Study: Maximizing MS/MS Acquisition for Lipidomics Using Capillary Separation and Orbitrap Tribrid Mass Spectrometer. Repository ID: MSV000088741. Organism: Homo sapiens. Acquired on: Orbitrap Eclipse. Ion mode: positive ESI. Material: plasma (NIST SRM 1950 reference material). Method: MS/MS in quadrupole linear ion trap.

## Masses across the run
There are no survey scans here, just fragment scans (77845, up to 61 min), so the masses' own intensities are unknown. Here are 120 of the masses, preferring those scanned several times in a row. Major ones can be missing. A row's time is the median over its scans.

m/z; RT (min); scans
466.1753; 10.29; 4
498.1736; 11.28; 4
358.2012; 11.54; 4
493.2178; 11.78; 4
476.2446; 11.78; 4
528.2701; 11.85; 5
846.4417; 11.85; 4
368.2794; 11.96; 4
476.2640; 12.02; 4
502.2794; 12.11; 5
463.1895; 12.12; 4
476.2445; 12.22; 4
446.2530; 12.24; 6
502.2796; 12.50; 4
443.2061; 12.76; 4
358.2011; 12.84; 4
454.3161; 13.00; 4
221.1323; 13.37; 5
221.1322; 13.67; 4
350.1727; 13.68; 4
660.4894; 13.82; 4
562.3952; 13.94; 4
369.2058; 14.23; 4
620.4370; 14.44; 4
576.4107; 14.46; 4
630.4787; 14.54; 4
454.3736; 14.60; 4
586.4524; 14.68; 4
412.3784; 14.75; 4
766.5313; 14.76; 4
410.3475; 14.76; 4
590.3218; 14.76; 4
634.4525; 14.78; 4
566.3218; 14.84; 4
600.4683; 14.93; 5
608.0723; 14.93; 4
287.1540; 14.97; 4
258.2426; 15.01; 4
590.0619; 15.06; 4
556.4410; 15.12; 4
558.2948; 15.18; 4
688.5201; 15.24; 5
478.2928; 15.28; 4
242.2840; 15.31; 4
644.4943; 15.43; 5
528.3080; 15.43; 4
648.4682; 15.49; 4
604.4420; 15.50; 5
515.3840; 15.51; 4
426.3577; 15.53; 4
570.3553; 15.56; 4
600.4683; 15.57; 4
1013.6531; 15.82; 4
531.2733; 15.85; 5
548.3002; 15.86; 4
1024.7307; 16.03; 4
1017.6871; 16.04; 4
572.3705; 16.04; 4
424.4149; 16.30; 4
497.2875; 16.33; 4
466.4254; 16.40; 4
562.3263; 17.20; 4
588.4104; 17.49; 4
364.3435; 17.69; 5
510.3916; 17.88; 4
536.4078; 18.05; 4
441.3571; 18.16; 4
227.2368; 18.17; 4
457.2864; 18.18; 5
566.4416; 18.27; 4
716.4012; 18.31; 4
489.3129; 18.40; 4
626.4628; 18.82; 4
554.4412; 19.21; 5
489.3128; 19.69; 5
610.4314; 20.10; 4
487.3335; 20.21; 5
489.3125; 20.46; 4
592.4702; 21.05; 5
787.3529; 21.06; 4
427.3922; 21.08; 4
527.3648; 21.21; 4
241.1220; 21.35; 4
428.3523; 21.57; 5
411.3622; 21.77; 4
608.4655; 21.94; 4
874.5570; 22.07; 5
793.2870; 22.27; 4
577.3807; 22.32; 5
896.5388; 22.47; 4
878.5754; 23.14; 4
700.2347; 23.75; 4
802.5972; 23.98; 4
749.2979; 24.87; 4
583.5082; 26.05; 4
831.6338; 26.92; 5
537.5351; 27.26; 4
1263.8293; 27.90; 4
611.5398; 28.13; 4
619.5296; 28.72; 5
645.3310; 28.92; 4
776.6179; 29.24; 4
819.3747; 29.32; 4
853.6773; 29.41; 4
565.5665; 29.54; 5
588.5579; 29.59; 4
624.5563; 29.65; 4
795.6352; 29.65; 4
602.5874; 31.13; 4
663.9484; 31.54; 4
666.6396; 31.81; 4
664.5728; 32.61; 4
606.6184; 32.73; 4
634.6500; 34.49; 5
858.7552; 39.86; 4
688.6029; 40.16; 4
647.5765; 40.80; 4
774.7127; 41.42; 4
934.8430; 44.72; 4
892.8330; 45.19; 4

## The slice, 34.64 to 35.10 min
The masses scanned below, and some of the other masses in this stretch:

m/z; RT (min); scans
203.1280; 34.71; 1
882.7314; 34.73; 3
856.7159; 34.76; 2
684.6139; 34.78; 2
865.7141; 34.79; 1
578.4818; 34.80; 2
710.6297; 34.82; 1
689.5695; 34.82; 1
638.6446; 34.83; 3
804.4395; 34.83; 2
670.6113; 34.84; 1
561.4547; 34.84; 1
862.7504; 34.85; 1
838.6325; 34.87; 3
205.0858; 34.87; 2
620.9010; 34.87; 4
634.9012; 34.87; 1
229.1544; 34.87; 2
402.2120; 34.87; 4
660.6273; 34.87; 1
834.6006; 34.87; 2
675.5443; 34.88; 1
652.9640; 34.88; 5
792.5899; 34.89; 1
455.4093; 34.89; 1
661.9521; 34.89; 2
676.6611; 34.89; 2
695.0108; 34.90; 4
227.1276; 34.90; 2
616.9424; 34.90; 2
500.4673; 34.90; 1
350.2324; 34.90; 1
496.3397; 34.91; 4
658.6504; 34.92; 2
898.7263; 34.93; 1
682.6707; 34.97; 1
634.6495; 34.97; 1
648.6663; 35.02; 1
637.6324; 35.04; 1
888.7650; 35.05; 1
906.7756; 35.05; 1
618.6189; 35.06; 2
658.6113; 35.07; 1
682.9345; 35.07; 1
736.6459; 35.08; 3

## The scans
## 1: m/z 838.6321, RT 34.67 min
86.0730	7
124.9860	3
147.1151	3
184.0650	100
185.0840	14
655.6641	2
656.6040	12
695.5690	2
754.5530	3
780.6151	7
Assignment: Best ion formula, uncertain: C48H89NO8P+.

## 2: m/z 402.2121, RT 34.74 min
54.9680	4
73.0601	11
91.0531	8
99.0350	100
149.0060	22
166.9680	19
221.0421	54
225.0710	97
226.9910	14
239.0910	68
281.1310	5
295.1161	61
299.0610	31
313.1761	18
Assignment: Reads as siloxane background ion. A better scan would help confirm this.

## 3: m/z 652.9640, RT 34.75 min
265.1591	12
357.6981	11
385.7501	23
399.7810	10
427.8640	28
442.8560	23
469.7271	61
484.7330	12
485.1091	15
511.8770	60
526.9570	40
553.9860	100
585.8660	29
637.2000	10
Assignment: Reads as inorganic or metal-containing ion.

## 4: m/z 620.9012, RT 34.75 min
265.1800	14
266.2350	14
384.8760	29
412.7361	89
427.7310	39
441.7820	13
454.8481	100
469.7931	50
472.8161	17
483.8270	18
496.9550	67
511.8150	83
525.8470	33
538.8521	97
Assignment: Reads as inorganic or metal-containing ion.

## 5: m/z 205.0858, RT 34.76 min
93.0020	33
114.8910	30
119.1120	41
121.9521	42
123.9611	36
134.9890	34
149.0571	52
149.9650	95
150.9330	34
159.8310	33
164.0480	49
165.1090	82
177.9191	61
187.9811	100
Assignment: Best ion formula, uncertain: C12H13O3+. Some main peaks are unassigned, so the spectrum may be mixed.

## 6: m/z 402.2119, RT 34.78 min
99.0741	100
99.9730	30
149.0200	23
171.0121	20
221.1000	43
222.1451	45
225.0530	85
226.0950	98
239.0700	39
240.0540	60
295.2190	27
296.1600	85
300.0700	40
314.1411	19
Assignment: Reads as siloxane background ion. A better scan would help confirm this.

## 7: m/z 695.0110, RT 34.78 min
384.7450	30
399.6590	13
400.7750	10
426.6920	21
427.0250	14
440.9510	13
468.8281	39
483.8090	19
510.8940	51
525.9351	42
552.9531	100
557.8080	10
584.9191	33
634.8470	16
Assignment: Reads as inorganic or metal-containing ion.

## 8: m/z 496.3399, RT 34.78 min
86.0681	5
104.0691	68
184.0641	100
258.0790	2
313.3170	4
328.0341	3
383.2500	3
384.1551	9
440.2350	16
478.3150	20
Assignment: Best ion formula, uncertain: C24H51NO7P+.

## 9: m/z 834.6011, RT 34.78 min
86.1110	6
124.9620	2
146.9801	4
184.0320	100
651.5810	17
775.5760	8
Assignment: Best ion formula, uncertain: C48H85NO8P+. A better scan would help confirm this.

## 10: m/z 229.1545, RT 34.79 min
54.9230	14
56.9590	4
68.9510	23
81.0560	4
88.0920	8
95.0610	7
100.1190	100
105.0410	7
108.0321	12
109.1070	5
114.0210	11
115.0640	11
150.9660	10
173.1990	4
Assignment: Best ion formula, uncertain: C11H21N2O3+. A better scan would help confirm this. Some main peaks are unassigned, so the spectrum may be mixed.

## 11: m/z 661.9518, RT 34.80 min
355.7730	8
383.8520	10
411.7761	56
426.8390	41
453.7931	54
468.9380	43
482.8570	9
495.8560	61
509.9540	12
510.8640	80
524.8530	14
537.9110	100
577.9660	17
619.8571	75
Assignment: Reads as inorganic or metal-containing ion.

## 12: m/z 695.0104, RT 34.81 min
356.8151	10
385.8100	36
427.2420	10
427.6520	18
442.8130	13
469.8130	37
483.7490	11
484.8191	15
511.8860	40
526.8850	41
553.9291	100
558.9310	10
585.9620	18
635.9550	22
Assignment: Reads as inorganic or metal-containing ion.

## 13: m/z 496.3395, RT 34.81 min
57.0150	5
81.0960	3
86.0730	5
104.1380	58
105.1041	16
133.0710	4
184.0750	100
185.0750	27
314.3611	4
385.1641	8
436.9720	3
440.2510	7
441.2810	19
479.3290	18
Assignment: Best ion formula, uncertain: C24H51NO7P+. Some main peaks are unassigned, so the spectrum may be mixed.

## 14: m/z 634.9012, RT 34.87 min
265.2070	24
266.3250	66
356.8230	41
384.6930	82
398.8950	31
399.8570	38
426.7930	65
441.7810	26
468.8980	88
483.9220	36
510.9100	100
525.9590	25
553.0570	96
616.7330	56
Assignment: Reads as inorganic or metal-containing ion.

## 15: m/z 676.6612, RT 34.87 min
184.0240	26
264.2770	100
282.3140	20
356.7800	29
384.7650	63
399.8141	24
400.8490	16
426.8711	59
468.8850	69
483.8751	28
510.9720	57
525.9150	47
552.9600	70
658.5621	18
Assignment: Reads as inorganic or metal-containing ion.

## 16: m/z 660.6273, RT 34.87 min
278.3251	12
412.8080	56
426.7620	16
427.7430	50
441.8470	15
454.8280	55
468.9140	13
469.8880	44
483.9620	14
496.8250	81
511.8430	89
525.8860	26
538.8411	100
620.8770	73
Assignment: Reads as inorganic or metal-containing ion.

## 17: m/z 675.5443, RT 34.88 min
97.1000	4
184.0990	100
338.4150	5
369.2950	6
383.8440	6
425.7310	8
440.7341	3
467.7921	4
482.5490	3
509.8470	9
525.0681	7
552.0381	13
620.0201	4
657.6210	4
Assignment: Best ion formula, uncertain: C37H76N2O6P+.
Peak assignments:
  184.0990 C12H12N2+•

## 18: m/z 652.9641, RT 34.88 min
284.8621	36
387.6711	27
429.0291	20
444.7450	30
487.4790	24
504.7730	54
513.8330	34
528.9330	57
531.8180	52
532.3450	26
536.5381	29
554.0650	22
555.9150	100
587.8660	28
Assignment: Reads as inorganic or metal-containing ion.

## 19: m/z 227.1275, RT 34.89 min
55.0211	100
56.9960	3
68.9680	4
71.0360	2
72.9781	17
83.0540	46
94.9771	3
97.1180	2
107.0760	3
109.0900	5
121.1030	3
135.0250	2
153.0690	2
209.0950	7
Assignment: The ion is C12H19O4+. A better scan would help confirm this. Some main peaks are unassigned, so the spectrum may be mixed.

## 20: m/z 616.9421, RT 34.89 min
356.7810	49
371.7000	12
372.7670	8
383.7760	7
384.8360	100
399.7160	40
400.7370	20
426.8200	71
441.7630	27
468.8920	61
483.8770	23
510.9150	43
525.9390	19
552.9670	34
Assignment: Reads as inorganic or metal-containing ion.

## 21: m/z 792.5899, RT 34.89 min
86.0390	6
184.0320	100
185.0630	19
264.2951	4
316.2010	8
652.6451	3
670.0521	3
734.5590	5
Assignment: Best ion formula, uncertain: C46H83NO7P+.

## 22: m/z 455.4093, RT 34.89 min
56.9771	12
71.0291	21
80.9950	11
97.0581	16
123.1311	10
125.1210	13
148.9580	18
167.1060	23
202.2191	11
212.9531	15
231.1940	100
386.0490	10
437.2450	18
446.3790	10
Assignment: Best ion formula, uncertain: C28H55O4+.

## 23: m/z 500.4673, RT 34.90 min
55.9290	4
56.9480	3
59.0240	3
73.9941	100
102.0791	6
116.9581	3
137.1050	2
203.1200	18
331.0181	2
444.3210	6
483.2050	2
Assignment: Best ion formula, uncertain: C30H62NO4+. Some main peaks are unassigned, so the spectrum may be mixed.

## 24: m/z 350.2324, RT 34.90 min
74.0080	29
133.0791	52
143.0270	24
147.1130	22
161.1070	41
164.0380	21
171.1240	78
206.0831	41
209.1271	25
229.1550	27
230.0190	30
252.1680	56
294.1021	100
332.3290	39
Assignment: Best ion formula, uncertain: C20H32NO4+. Some main peaks are unassigned, so the spectrum may be mixed.

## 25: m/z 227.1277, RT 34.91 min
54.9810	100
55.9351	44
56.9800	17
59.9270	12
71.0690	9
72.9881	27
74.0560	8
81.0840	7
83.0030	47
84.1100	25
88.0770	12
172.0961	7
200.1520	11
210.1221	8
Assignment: The ion is C12H19O4+. A better scan would help confirm this. Some main peaks are unassigned, so the spectrum may be mixed.

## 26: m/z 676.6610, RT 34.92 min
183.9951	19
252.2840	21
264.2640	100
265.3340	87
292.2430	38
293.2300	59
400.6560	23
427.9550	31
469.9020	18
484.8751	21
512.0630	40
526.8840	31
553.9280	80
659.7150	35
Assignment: Best ion formula, uncertain: C44H86NO3+. Some main peaks are unassigned, so the spectrum may be mixed.

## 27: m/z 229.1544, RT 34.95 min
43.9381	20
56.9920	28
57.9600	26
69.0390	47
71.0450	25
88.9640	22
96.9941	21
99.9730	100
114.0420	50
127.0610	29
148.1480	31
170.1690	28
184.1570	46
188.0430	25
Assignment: Best ion formula, uncertain: C11H21N2O3+. A better scan would help confirm this. Some main peaks are unassigned, so the spectrum may be mixed.

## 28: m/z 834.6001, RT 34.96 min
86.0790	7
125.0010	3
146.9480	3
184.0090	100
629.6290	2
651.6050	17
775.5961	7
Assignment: Best ion formula, uncertain: C48H85NO8P+. A better scan would help confirm this.

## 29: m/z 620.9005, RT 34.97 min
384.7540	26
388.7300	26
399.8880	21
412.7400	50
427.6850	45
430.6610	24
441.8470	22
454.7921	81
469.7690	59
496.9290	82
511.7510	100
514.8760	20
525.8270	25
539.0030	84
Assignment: Reads as inorganic or metal-containing ion.

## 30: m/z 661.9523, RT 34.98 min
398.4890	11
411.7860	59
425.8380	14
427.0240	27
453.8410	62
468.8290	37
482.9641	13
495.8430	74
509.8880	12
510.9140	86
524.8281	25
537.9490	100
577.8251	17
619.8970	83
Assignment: Reads as inorganic or metal-containing ion.

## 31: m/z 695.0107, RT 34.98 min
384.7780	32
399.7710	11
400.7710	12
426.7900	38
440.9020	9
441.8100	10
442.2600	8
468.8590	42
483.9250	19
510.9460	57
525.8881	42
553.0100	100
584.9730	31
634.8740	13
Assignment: Reads as inorganic or metal-containing ion.

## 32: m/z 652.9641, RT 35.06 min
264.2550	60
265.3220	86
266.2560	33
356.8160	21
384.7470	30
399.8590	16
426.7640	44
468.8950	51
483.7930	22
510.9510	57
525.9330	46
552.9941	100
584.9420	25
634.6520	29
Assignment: Reads as inorganic or metal-containing ion.

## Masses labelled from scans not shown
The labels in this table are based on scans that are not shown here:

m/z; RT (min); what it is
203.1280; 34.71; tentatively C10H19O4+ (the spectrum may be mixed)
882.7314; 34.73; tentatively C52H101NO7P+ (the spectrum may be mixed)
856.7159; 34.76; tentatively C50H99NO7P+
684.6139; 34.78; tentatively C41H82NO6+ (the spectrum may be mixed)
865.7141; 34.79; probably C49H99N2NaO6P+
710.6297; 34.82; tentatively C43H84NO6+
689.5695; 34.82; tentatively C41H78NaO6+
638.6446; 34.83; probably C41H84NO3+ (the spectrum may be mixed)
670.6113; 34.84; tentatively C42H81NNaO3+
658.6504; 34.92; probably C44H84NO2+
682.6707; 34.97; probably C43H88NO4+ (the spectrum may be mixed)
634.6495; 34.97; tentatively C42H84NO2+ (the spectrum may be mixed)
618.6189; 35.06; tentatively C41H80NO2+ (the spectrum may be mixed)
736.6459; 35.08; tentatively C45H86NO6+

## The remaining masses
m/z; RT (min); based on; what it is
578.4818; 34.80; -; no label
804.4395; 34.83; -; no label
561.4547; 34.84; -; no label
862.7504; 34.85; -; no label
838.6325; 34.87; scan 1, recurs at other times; tentatively C48H89NO8P+ (perhaps background, or a peak's tail)
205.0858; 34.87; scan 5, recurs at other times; tentatively C12H13O3+ (the spectrum may be mixed) (perhaps background, or a peak's tail)
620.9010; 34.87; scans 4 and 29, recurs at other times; probably an inorganic or metal-containing ion (perhaps background, or a peak's tail)
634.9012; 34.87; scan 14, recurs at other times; probably an inorganic or metal-containing ion (perhaps background, or a peak's tail)
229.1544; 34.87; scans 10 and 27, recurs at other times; tentatively C11H21N2O3+ (the spectrum may be mixed) (perhaps background, or a peak's tail)
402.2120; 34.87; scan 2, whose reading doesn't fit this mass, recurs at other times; no label (perhaps background, or a peak's tail)
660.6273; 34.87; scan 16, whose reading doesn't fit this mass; no label
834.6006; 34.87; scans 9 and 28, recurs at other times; tentatively C48H85NO8P+ (perhaps background, or a peak's tail)
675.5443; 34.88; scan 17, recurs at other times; tentatively C37H76N2O6P+ (perhaps background, or a peak's tail)
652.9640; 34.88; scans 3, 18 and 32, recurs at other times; probably an inorganic or metal-containing ion (perhaps background, or a peak's tail)
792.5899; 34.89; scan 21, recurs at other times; tentatively C46H83NO7P+ (perhaps background, or a peak's tail)
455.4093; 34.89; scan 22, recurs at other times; tentatively C28H55O4+ (perhaps background, or a peak's tail)
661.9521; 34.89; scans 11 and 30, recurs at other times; probably an inorganic or metal-containing ion (perhaps background, or a peak's tail)
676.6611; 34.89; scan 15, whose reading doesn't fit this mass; no label
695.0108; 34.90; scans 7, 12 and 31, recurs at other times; probably an inorganic or metal-containing ion (perhaps background, or a peak's tail)
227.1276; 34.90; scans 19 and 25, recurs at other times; probably C12H19O4+ (the spectrum may be mixed) (perhaps background, or a peak's tail)
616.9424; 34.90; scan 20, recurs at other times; probably an inorganic or metal-containing ion (perhaps background, or a peak's tail)
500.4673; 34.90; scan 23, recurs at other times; tentatively C30H62NO4+ (the spectrum may be mixed) (perhaps background, or a peak's tail)
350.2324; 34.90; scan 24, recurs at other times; tentatively C20H32NO4+ (the spectrum may be mixed) (perhaps background, or a peak's tail)
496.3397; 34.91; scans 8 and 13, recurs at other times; tentatively C24H51NO7P+ (perhaps background, or a peak's tail)
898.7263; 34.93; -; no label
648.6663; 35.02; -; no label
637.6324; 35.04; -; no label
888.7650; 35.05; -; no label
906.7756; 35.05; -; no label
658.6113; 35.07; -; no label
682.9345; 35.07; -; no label